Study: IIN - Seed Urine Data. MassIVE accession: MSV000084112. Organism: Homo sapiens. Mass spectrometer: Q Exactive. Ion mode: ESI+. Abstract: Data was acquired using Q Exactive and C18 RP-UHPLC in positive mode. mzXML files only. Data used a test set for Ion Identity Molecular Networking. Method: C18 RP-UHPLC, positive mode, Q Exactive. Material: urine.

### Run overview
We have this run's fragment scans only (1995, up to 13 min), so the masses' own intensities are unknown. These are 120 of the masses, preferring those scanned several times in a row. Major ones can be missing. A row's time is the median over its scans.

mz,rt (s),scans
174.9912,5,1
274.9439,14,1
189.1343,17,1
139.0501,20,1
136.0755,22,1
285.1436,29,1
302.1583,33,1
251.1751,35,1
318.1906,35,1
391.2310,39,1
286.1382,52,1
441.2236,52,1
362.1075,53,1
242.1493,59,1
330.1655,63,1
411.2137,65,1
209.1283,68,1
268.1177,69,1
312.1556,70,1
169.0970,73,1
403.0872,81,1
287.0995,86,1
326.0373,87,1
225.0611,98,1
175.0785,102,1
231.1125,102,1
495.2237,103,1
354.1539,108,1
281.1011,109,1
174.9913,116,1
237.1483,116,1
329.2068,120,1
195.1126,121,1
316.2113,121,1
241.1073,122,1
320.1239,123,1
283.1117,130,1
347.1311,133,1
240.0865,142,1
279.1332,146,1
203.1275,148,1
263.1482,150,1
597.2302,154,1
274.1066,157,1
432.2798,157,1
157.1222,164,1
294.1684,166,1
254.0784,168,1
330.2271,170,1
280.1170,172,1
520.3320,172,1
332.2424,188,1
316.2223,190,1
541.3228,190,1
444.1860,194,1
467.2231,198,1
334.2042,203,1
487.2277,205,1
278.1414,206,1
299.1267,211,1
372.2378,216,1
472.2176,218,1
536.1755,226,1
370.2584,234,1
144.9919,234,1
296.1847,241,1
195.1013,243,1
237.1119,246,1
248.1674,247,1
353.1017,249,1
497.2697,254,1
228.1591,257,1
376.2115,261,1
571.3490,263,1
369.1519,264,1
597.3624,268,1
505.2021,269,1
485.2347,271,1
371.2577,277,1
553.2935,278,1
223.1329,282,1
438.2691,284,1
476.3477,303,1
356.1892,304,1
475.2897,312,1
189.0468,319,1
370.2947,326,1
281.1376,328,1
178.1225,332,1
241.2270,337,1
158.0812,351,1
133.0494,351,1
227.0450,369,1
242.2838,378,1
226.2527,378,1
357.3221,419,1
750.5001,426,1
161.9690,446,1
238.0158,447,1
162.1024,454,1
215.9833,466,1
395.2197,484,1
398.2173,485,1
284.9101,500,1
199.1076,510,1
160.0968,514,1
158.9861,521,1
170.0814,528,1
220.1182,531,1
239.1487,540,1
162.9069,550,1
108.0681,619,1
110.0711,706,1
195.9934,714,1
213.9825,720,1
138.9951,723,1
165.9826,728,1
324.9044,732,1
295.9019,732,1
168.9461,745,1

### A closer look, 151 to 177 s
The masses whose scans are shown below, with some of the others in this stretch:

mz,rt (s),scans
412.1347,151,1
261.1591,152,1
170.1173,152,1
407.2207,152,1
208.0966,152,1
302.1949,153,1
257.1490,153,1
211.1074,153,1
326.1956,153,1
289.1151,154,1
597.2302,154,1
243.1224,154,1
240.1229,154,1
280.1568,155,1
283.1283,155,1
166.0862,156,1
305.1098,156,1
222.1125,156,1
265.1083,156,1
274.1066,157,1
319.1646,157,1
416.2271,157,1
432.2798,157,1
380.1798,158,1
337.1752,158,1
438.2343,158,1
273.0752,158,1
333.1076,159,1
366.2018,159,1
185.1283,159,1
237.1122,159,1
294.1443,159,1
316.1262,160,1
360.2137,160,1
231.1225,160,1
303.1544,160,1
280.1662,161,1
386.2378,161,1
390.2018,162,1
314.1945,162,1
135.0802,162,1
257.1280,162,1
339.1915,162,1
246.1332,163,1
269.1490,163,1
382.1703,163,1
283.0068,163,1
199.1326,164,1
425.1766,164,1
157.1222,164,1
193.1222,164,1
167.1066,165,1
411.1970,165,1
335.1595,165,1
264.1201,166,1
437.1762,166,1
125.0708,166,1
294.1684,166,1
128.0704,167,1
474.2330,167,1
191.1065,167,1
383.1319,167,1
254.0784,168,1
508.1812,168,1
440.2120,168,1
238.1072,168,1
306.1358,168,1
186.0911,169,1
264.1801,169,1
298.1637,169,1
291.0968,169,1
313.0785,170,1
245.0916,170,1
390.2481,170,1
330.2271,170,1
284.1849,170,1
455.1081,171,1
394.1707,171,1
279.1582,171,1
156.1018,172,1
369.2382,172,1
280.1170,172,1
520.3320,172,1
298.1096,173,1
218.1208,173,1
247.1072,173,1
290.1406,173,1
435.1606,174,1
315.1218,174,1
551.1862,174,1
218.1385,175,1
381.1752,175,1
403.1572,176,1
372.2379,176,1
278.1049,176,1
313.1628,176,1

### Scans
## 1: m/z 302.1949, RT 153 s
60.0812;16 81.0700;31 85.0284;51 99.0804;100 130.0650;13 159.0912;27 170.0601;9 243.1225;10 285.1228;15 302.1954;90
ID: [M+H]+ of CAR 8:1;O, C15H27NO5 (rule-based lipid annotation).
Peak assignments:
  302.1954 = C15H28NO5+ precursor
  243.1225 = C12H19O5+
  130.0650 = C9H8N+
  99.0804 = C6H11O+
  85.0284 = C4H5O2+
  81.0700 = C6H9+
  60.0812 = C3H10N+

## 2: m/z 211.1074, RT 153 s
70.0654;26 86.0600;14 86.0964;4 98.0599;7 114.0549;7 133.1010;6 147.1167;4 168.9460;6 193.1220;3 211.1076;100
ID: Ion C10H15N2O3+, likely [M+H]+ of C10H14N2O3; structure open. Confidence 0.89. Class: Carboxylic acids and derivatives.
Peak assignments:
  211.1076 = C10H15N2O3+ precursor
  114.0549 = C5H8NO2+
  98.0599 = C5H8NO+
  86.0964 = C5H12N+
  86.0600 = C4H8NO+
  70.0654 = C4H8N+
Ranked candidates for C10H14N2O3 [M+H]+:
  Cyclic-Pro-hyp, O=C1C2CC(O)CN2C(=O)C2CCCN12 (0.26)
  Pelopurin A, O=C1C2CCCN2C(=O)C2(O)CCCN12 (0.04)
  C=CCC1C(=O)N2CCCC2C(=O)N1O (0.03)
  something else (0.67)

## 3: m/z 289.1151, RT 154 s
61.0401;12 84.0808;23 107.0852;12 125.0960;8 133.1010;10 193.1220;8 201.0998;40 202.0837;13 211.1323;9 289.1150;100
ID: Tentative composition C13H18N2NaO4+. Confidence 0.61.
Peak assignments:
  289.1150 = C13H18N2NaO4+ precursor
  202.0837 = C10H13NNaO2+
  201.0998 = C10H14N2NaO+
  193.1220 = C12H17O2+
  133.1010 = C10H13+
  125.0960 = C8H13O+
  107.0852 = C8H11+
  84.0808 = C5H10N+

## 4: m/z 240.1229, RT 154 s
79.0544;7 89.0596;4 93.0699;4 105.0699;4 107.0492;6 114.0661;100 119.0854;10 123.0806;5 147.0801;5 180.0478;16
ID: The ion is C12H18NO4+. A better scan would help confirm this.

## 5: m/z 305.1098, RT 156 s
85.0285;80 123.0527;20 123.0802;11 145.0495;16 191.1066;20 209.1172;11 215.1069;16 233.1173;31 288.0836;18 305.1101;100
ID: Ion C13H18N2NaO5+, likely [M+Na]+ of C13H18N2O5; structure open. Confidence 0.76. Class: Carboxylic acids and derivatives.
Peak assignments:
  305.1101 = C13H18N2NaO5+ precursor
  288.0836 = C13H15NNaO5+
  209.1172 = C12H17O3+
  191.1066 = C12H15O2+
  145.0495 = C6H9O4+
  123.0802 = C8H11O+
  123.0527 = C4H8N2NaO+
  85.0285 = C4H5O2+

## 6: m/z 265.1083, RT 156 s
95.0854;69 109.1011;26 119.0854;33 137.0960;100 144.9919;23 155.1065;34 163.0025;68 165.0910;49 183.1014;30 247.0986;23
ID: Losses from the precursor: H2O to 247.0986. By mass alone: 155.1065 C9H15O2+, 137.0960 C9H13O+, 119.0854 C9H11+, 109.1011 C8H13+, 95.0854 C7H11+.

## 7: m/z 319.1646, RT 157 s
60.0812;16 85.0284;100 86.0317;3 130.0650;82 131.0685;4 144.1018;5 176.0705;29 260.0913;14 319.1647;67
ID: Likely C[N+](C)(C)CC(CC(=O)[O-])OC(=O)Cc1c[nH]c2ccccc12 (C17H22N2O4, [M+H]+). Confidence 0.72.
Peak assignments:
  319.1647 = C17H23N2O4+ precursor
  260.0913 = C14H14NO4+
  176.0705 = C10H10NO2+ (*OC(=O)Cc1c[nH]c2ccccc12)
  144.1018 = C7H14NO2+ (*C(CC(=O)[O-])C[N+](C)(C)C)
  130.0650 = C9H8N+ indolylmethyl (quinolinium)
  85.0284 = C4H5O2+ acylcarnitine marker
  60.0812 = C3H10N+ protonated trimethylamine
Ranked candidates for C17H22N2O4 [M+H]+:
  C[N+](C)(C)CC(CC(=O)[O-])OC(=O)Cc1c[nH]c2ccccc12 (0.72)
  something else (0.28)

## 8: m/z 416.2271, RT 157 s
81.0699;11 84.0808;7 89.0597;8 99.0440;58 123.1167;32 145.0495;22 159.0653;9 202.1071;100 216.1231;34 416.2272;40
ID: Tentative composition C20H34NO8+. Confidence 0.56.
Peak assignments:
  416.2272 = C20H34NO8+ precursor
  216.1231 = C10H18NO4+
  202.1071 = C9H16NO4+
  159.0653 = C7H11O4+
  145.0495 = C6H9O4+
  123.1167 = C9H15+
  99.0440 = C5H7O2+
  89.0597 = C4H9O2+
  84.0808 = C5H10N+
  81.0699 = C6H9+

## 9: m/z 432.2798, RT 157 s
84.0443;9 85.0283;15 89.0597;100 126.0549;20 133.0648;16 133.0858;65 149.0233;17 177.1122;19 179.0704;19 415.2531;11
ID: Tentative composition C18H42NO10+. Confidence 0.89. Class: Organooxygen compounds.
Peak assignments:
  415.2531 = C18H39O10+
  179.0704 = C10H11O3+
  177.1122 = C8H17O4+
  149.0233 = C8H5O3+
  133.0858 = C6H13O3+
  133.0648 = C9H9O+
  89.0597 = C4H9O2+
  85.0283 = C4H5O2+

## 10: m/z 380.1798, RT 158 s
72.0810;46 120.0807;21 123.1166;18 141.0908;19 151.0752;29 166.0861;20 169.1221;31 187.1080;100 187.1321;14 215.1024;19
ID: Tentatively Asp-Val-Phe, CC(C)C(NC(=O)C(N)CC(=O)O)C(=O)NC(Cc1ccccc1)C(=O)O or a related isomer (C18H25N3O6, [M+H]+). Confidence 0.52.
Peak assignments:
  215.1024 = C9H15N2O4+
  187.1321 = C10H19O3+
  187.1080 = C8H15N2O3+
  169.1221 = C10H17O2+
  166.0861 = C9H12NO2+
  151.0752 = C9H11O2+
  141.0908 = C8H13O2+
  123.1166 = C9H15+
  120.0807 = C8H10N+
  72.0810 = C4H10N+
Ranked candidates for C18H25N3O6 [M+H]+:
  Asp-Val-Phe, CC(C)C(NC(=O)C(N)CC(=O)O)C(=O)NC(Cc1ccccc1)C(=O)O (0.29)
  something else (0.71)

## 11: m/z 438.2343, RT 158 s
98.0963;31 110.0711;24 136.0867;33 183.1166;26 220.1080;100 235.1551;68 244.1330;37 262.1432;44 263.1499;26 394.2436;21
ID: Candidate ion formulas, none certain: C20H32N5O6+ 0.21. Losses from the precursor: CO2 to 394.2436, C8H13NO5 to 235.1551. By mass alone: 136.0867 C7H10N3+, 110.0711 C5H8N3+, 98.0963 C6H12N+.

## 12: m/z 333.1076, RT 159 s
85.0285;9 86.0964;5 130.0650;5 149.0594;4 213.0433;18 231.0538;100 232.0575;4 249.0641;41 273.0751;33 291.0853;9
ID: By mass alone: 86.0964 C5H12N+, 85.0285 C4H5O2+.

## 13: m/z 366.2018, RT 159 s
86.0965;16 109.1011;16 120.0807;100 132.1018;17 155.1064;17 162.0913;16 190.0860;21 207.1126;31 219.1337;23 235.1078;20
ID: Ion C18H28N3O5+, likely [M+H]+ of C18H27N3O5; structure open. Confidence 0.95. Class: Polypeptides.
Peak assignments:
  235.1078 = C12H15N2O3+
  219.1337 = C9H19N2O4+
  207.1126 = C11H15N2O2+
  190.0860 = C11H12NO2+
  162.0913 = C10H12NO+
  155.1064 = C9H15O2+
  132.1018 = C6H14NO2+
  120.0807 = C8H10N+
  109.1011 = C8H13+
  86.0965 = C5H12N+

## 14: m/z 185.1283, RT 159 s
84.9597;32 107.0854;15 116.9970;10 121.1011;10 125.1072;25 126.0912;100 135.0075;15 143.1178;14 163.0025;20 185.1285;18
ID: Ion C9H17N2O2+, likely [M+H]+ of C9H16N2O2; structure open. Confidence 0.75.
Peak assignments:
  185.1285 = C9H17N2O2+ precursor
  143.1178 = C7H15N2O+
  126.0912 = C7H12NO+
  125.1072 = C7H13N2+
  107.0854 = C8H11+
Ranked candidates for C9H16N2O2 [M+H]+:
  N-[3-(2-oxopyrrolidin-1-yl)propyl]acetamide, CC(=O)NCCCN1CCCC1=O (0.46)
  something else (0.54)

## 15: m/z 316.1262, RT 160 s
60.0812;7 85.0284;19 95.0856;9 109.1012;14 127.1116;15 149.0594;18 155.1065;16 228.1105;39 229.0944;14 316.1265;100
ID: Ion C14H19N3NaO4+, likely [M+Na]+ of C14H19N3O4; structure open. Confidence 0.79.
Peak assignments:
  316.1265 = C14H19N3NaO4+ precursor
  229.0944 = C11H14N2NaO2+
  228.1105 = C11H15N3NaO+
  155.1065 = C9H15O2+
  149.0594 = C9H9O2+
  127.1116 = C8H15O+
  109.1012 = C8H13+
  95.0856 = C7H11+
  85.0284 = C4H5O2+
  60.0812 = C3H10N+

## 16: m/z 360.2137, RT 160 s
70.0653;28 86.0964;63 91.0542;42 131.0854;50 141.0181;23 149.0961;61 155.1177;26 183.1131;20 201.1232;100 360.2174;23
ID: Tentatively Asp-Ile-Ile, CCC(C)C(NC(=O)C(NC(=O)C(N)CC(=O)O)C(C)CC)C(=O)O or a related isomer (C16H29N3O6, [M+H]+). Confidence 0.51.
Peak assignments:
  201.1232 = C9H17N2O3+
  183.1131 = C9H15N2O2+
  155.1177 = C8H15N2O+
  149.0961 = C10H13O+
  141.0181 = C6H5O4+
  131.0854 = C10H11+
  91.0542 = C7H7+
  86.0964 = C5H12N+
  70.0653 = C4H8N+

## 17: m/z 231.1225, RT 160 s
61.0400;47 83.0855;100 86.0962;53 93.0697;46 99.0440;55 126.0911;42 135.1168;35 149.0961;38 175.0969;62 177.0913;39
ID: Losses from the precursor: 3 H2O to 177.0913. By mass alone: 126.0911 C7H12NO+, 99.0440 C5H7O2+, 93.0697 C7H9+, 86.0962 C5H12N+, 83.0855 C6H11+.

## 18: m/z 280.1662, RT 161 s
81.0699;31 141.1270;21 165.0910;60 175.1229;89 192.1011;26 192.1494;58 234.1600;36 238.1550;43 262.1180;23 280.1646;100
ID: Tentative composition C14H22N3O3+. A better scan would help confirm this. Confidence 0.75.
Peak assignments:
  280.1646 = C14H22N3O3+ precursor
  238.1550 = C12H20N3O2+
  234.1600 = C13H20N3O+
  192.1494 = C11H18N3+
  192.1011 = C11H14NO2+
  175.1229 = C11H15N2+
  165.0910 = C10H13O2+
  141.1270 = C9H17O+
  81.0699 = C6H9+

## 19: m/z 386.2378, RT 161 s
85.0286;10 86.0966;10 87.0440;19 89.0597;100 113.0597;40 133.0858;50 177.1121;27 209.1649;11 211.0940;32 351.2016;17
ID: Ion C16H36NO9+, likely [M+NH4]+ of C16H32O9; structure open. Confidence 0.79.
Peak assignments:
  351.2016 = C16H31O8+
  177.1121 = C8H17O4+
  133.0858 = C6H13O3+
  113.0597 = C6H9O2+
  89.0597 = C4H9O2+
  87.0440 = C4H7O2+
  85.0286 = C4H5O2+

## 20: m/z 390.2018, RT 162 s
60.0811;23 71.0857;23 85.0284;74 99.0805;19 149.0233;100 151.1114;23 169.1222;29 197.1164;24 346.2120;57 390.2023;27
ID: Tentative composition C20H28N3O5+. Confidence 0.57.
Peak assignments:
  390.2023 = C20H28N3O5+ precursor
  346.2120 = C19H28N3O3+
  197.1164 = C11H17O3+
  169.1222 = C10H17O2+
  151.1114 = C10H15O+
  149.0233 = C8H5O3+
  99.0805 = C6H11O+
  85.0284 = C4H5O2+
  71.0857 = C5H11+
  60.0811 = C3H10N+

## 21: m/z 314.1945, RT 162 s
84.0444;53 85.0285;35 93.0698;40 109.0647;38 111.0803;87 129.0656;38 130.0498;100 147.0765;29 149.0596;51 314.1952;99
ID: Tentative composition C16H28NO5+. Confidence 0.64.
Peak assignments:
  314.1952 = C16H28NO5+ precursor
  149.0596 = C9H9O2+
  130.0498 = C5H8NO3+
  111.0803 = C7H11O+
  109.0647 = C7H9O+
  93.0698 = C7H9+
  85.0285 = C4H5O2+
  84.0444 = C4H6NO+

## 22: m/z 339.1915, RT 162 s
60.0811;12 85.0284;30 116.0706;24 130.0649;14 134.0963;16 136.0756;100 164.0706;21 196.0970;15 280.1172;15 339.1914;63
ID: Candidate ion formulas, none certain: C17H27N2O5+ 0.36. Losses from the precursor: C3H9N to 280.1172. By mass alone: 136.0756 C8H10NO+, 134.0963 C9H12N+, 130.0649 C9H8N+, 116.0706 C5H10NO2+, 85.0284 C4H5O2+, 60.0811 C3H10N+.

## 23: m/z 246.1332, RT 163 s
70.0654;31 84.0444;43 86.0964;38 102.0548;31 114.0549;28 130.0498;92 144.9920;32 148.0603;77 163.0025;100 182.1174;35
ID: Tentatively Glu-C6:0, CCCCCC(=O)NC(CCC(=O)O)C(=O)O (C11H19NO5, [M+H]+). Confidence 0.57. Class: Carboxylic acids and derivatives.
Peak assignments:
  182.1174 = C10H16NO2+
  148.0603 = C5H10NO4+
  130.0498 = C5H8NO3+
  114.0549 = C5H8NO2+
  102.0548 = C4H8NO2+
  86.0964 = C5H12N+
  84.0444 = C4H6NO+
  70.0654 = C4H8N+
Ranked candidates for C11H19NO5 [M+H]+:
  Glu-C6:0, CCCCCC(=O)NC(CCC(=O)O)C(=O)O (0.57)
  something else (0.43)

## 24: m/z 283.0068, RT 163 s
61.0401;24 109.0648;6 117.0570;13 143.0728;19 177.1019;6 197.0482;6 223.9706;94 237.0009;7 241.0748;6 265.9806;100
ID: Tentatively 5-Bromo-tryptophan, NC(Cc1c[nH]c2ccc(Br)cc12)C(=O)O or a related isomer (C11H11BrN2O2, [M+H]+). Confidence 0.51. Class: Indoles and derivatives.
Peak assignments:
  265.9806 = C11H9BrNO2+
  223.9706 = C9H7BrNO+
  143.0728 = C10H9N+•
  117.0570 = C8H7N+•
  109.0648 = C7H9O+
Ranked candidates for C11H11BrN2O2 [M+H]+:
  5-Bromo-tryptophan, NC(Cc1c[nH]c2ccc(Br)cc12)C(=O)O (0.22)
  2-amino-3-(6-bromo-1H-indol-3-yl)propanoic acid, NC(Cc1c[nH]c2cc(Br)ccc12)C(=O)O (0.18)
  something else (0.60)

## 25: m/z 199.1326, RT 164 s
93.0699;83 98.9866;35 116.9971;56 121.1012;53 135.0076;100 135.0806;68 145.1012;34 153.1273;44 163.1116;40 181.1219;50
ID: Losses from the precursor: H2O to 181.1219, 2 H2O to 163.1116, CH2O2 to 153.1273, 3 H2O to 145.1012. By mass alone: 153.1273 C10H17O+, 121.1012 C9H13+, 93.0699 C7H9+.

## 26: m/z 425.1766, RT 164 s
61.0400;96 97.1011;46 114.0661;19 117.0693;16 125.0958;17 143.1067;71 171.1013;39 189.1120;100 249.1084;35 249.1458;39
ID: Ion C19H30NaO9+, likely [M+Na]+ of C19H30O9; structure open. A better scan would help confirm this. Confidence 0.82.
Peak assignments:
  249.1458 = C13H22NaO3+
  189.1120 = C9H17O4+
  171.1013 = C9H15O3+
  143.1067 = C8H15O2+
  125.0958 = C8H13O+
  117.0693 = C9H9+
  97.1011 = C7H13+

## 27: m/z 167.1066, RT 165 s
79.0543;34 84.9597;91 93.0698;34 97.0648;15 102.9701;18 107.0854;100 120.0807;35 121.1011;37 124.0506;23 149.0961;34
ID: Losses from the precursor: H2O to 149.0961, CH2O2 to 121.1011, C2H4O2 to 107.0854. By mass alone: 149.0961 C10H13O+, 124.0506 C5H6N3O+, 121.1011 C9H13+, 120.0807 C8H10N+, 107.0854 C8H11+, 97.0648 C6H9O+, 93.0698 C7H9+, 79.0543 C6H7+.

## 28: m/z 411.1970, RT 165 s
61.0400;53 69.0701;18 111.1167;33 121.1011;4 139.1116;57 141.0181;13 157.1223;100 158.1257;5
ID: Tentative composition C19H32NaO8+. Another ion of the same compound would help confirm this. Confidence 0.64.
Peak assignments:
  157.1223 = C9H17O2+
  141.0181 = C6H5O4+
  139.1116 = C9H15O+
  111.1167 = C8H15+
  69.0701 = C5H9+

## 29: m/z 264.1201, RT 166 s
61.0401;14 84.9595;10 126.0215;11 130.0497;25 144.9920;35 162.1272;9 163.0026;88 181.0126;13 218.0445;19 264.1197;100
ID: Tentative composition C12H19NNaO4+. Another ion of the same compound would help confirm this. Much of the strong signal is not assigned to this ion.

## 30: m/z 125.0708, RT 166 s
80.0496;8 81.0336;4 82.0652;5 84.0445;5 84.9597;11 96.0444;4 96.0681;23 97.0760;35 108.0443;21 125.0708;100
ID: Ion C6H9N2O+, likely [M+H]+ of C6H8N2O; structure open. Confidence 0.80.
Peak assignments:
  125.0708 = C6H9N2O+ precursor
  108.0443 = C6H6NO+
  97.0760 = C5H9N2+
  96.0444 = C5H6NO+
  84.0445 = C4H6NO+
  82.0652 = C5H8N+
  81.0336 = C5H5O+
  80.0496 = C5H6N+

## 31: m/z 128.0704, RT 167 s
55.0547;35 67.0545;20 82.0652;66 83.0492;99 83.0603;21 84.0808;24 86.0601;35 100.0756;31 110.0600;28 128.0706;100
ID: The ion is C6H10NO2+. Confidence 0.96.
Peak assignments:
  128.0706 = C6H10NO2+ precursor
  110.0600 = C6H8NO+
  100.0756 = C5H10NO+
  86.0601 = C4H8NO+
  84.0808 = C5H10N+
  83.0492 = C5H7O+
  82.0652 = C5H8N+
  67.0545 = C5H7+
  55.0547 = C4H7+

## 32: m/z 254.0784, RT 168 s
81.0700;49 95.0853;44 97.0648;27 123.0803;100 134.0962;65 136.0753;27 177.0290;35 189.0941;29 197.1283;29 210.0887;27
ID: Tentative composition C13H13NNaO3+. Confidence 0.59.
Peak assignments:
  210.0887 = C12H13NNaO+
  136.0753 = C8H10NO+
  134.0962 = C9H12N+
  123.0803 = C8H11O+
  97.0648 = C6H9O+
  95.0853 = C7H11+
  81.0700 = C6H9+

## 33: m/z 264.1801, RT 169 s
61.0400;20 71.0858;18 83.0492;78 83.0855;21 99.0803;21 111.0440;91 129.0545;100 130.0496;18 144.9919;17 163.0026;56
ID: Tentative composition C12H26NO5+. Confidence 0.61.
Peak assignments:
  129.0545 = C6H9O3+
  111.0440 = C6H7O2+
  99.0803 = C6H11O+
  83.0855 = C6H11+
  83.0492 = C5H7O+
  71.0858 = C5H11+

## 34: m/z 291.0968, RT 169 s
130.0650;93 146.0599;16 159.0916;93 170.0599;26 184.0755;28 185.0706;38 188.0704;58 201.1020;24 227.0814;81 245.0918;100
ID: Tentatively Malonyltryptophan, O=C(O)CC(=O)NC(Cc1c[nH]c2ccccc12)C(=O)O (C14H14N2O5, [M+H]+). Confidence 0.68. Class: Carboxylic acids and derivatives.
Peak assignments:
  245.0918 = C13H13N2O3+
  227.0814 = C13H11N2O2+
  201.1020 = C12H13N2O+
  188.0704 = C11H10NO2+
  185.0706 = C11H9N2O+
  184.0755 = C12H10NO+
  170.0599 = C11H8NO+
  159.0916 = C10H11N2+
  146.0599 = C9H8NO+
  130.0650 = C9H8N+
Ranked candidates for C14H14N2O5 [M+H]+:
  Malonyltryptophan, O=C(O)CC(=O)NC(Cc1c[nH]c2ccccc12)C(=O)O (0.68)
  something else (0.32)

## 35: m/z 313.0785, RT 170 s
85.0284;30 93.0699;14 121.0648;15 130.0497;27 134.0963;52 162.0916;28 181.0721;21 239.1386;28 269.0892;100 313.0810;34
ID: Elutes with scan 34, and together they fit one molecule, C14H14N2O5, as [M+H]+ there and [M+Na]+ here. Tentatively Malonyltryptophan, O=C(O)CC(=O)NC(Cc1c[nH]c2ccccc12)C(=O)O or a related isomer (C14H14N2O5, [M+Na]+). Another ion of the same compound would help confirm this. Confidence 0.66.
Peak assignments:
  313.0810 = C14H14N2NaO5+ precursor
  269.0892 = C13H14N2NaO3+
  162.0916 = C10H12NO+
  134.0963 = C9H12N+
  130.0497 = C5H8NO3+
  121.0648 = C8H9O+
  93.0699 = C7H9+
  85.0284 = C4H5O2+

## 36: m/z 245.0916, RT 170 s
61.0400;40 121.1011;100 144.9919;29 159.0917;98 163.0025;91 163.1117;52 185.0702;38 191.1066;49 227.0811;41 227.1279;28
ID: Tentative composition C13H13N2O3+.

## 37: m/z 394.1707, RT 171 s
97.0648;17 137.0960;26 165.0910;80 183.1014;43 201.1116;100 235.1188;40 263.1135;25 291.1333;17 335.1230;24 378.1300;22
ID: Ion C16H28NO10+, likely [M+NH4]+ of C16H24O10; structure open. A better scan would help confirm this. Confidence 0.90.
Peak assignments:
  263.1135 = C11H19O7+
  201.1116 = C10H17O4+
  183.1014 = C10H15O3+
  165.0910 = C10H13O2+
  137.0960 = C9H13O+
  97.0648 = C6H9O+

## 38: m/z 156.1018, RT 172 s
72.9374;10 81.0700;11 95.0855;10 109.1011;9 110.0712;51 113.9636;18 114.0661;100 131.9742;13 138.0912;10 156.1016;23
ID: The ion is C8H14NO2+.

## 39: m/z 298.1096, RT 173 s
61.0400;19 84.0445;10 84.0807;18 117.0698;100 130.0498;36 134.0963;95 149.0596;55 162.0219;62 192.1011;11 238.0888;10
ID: Tentative composition C14H20NO4S+. A better scan would help confirm this. Confidence 0.57.
Peak assignments:
  238.0888 = C12H16NO2S+
  192.1011 = C11H14NO2+
  162.0219 = C5H8NO3S+
  149.0596 = C9H9O2+
  134.0963 = C9H12N+
  130.0498 = C5H8NO3+
  117.0698 = C9H9+
  84.0807 = C5H10N+
  84.0445 = C4H6NO+
Ranked candidates for C14H19NO4S [M+H]+:
  CC(=O)NC(CSC(CCO)c1ccccc1)C(=O)O (0.21)
  something else (0.79)

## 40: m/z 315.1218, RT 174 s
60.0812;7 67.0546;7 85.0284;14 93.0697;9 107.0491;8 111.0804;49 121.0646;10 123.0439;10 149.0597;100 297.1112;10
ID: The ion is C18H19O5+. Confidence 0.96.
Peak assignments:
  297.1112 = C18H17O4+
  149.0597 = C9H9O2+
  123.0439 = C7H7O2+
  121.0646 = C8H9O+
  111.0804 = C7H11O+
  107.0491 = C7H7O+
  93.0697 = C7H9+
  85.0284 = C4H5O2+
  67.0546 = C5H7+

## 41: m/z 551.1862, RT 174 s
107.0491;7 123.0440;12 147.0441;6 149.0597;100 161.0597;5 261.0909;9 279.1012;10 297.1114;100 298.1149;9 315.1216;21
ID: Candidate ion formulas, none certain: C25H31N2O12+ 0.58. Under C25H31N2O12+: fragments: 315.1216 C18H19O5+, 297.1114 C18H17O4+, 279.1012 C18H15O3+, 261.0909 C18H13O2+, 161.0597 C10H9O2+, 149.0597 C9H9O2+, 147.0441 C9H7O2+, 123.0440 C7H7O2+, 107.0491 C7H7O+.

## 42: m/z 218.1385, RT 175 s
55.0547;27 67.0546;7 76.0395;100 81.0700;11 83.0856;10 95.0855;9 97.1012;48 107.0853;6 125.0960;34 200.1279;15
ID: The ion is C10H20NO4+. Confidence 1.00. Class: Carboxylic acids and derivatives.
Peak assignments:
  200.1279 = C10H18NO3+
  125.0960 = C8H13O+
  107.0853 = C8H11+
  97.1012 = C7H13+
  95.0855 = C7H11+
  83.0856 = C6H11+
  81.0700 = C6H9+
  76.0395 = C2H6NO2+
  67.0546 = C5H7+
  55.0547 = C4H7+

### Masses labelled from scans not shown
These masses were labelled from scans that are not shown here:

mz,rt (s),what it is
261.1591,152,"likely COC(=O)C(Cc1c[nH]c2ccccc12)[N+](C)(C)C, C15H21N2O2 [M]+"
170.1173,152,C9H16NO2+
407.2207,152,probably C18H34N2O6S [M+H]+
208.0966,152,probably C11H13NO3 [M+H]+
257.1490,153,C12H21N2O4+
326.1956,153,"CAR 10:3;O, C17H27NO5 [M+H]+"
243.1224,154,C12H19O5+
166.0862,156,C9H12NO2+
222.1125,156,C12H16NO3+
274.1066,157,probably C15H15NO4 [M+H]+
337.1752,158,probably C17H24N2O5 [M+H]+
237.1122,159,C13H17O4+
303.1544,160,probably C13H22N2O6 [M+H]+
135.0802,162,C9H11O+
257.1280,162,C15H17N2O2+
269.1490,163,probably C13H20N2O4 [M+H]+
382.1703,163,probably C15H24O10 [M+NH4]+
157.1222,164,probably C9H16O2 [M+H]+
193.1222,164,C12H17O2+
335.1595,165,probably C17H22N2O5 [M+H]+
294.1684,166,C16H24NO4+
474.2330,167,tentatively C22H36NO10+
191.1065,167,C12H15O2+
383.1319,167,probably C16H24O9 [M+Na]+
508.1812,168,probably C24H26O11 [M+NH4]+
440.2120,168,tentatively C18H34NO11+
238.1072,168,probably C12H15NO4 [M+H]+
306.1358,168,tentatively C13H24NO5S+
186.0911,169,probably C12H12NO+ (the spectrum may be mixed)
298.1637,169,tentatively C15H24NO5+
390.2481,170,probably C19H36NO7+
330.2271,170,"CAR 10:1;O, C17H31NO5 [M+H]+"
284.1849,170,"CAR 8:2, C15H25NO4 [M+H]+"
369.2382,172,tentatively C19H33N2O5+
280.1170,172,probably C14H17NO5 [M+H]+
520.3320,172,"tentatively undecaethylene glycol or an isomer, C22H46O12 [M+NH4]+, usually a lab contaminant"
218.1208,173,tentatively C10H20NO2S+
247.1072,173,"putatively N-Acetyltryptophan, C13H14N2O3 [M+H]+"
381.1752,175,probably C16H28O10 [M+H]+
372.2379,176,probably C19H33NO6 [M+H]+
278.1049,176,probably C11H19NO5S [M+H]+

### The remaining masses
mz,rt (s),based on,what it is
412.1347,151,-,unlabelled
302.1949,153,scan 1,"CAR 8:1;O, C15H27NO5 [M+H]+"
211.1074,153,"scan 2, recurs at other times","probably C10H14N2O3 [M+H]+ (perhaps background, or a peak's tail)"
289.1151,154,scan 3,tentatively C13H18N2NaO4+
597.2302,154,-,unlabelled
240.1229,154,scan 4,probably C12H18NO4+
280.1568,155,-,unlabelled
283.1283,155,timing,probably [M+H]+ of the molecule that gives 305.1098 (C13H18N2O5)
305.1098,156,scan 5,probably C13H18N2O5 [M+Na]+
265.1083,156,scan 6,unlabelled
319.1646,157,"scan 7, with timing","likely C[N+](C)(C)CC(CC(=O)[O-])OC(=O)Cc1c[nH]c2ccccc12, C17H22N2O4 [M+H]+, though it may just be [M+H-H2O]+ of the molecule that gives 337.1752 (C17H24N2O5)"
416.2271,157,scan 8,tentatively C20H34NO8+
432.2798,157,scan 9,tentatively C18H42NO10+
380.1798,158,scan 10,"tentatively Asp-Val-Phe or an isomer, C18H25N3O6 [M+H]+"
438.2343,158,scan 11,unlabelled
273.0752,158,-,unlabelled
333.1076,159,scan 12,unlabelled
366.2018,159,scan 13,probably C18H27N3O5 [M+H]+
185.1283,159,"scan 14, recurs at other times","probably C9H16N2O2 [M+H]+ (perhaps background, or a peak's tail)"
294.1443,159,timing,probably [M+H]+ of the molecule that gives 316.1262 (C14H19N3O4)
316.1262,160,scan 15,probably C14H19N3O4 [M+Na]+
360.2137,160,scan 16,"tentatively Asp-Ile-Ile or an isomer, C16H29N3O6 [M+H]+"
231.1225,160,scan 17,unlabelled
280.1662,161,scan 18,tentatively C14H22N3O3+
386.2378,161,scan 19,probably C16H32O9 [M+NH4]+
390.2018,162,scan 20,tentatively C20H28N3O5+
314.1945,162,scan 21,tentatively C16H28NO5+
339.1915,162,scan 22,unlabelled
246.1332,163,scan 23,"tentatively Glu-C6:0, C11H19NO5 [M+H]+"
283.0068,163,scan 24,"tentatively 5-Bromo-tryptophan or an isomer, C11H11BrN2O2 [M+H]+"
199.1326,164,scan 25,unlabelled
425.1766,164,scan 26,probably C19H30O9 [M+Na]+
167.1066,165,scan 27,unlabelled
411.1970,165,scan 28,tentatively C19H32NaO8+
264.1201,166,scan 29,tentatively C12H19NNaO4+ (the spectrum may be mixed)
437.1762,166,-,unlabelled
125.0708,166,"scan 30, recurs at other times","probably C6H8N2O [M+H]+ (perhaps background, or a peak's tail)"
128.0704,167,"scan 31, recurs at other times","C6H10NO2+ (perhaps background, or a peak's tail)"
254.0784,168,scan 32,tentatively C13H13NNaO3+
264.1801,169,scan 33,tentatively C12H26NO5+
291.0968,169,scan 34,"tentatively Malonyltryptophan, C14H14N2O5 [M+H]+"
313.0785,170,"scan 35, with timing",probably [M+Na]+ of the molecule that gives 291.0968 (tentatively Malonyltryptophan)
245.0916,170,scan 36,tentatively C13H13N2O3+
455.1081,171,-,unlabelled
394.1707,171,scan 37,probably C16H24O10 [M+NH4]+
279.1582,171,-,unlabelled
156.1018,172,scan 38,probably C8H14NO2+
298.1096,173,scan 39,tentatively C14H20NO4S+
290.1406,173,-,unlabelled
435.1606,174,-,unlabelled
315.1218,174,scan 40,C18H19O5+
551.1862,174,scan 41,unlabelled
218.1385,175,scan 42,C10H20NO4+
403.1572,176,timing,probably [M+Na]+ of the molecule that gives 381.1752 (C16H28O10)
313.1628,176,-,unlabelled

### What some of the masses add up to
- At 156 s, 2 masses probably come from one molecule, C13H18N2O5: 305.1098 [M+Na]+ and 283.1283 [M+H]+.
- At 160 s, 2 masses probably come from one molecule, C14H19N3O4: 316.1262 [M+Na]+ and 294.1443 [M+H]+.
- At 169 s, 2 masses probably come from one molecule, tentatively Malonyltryptophan (C14H14N2O5): 291.0968 [M+H]+ and 313.0785 [M+Na]+.
- At 175 s, 2 masses probably come from one molecule, C16H28O10: 381.1752 [M+H]+ and 403.1572 [M+Na]+.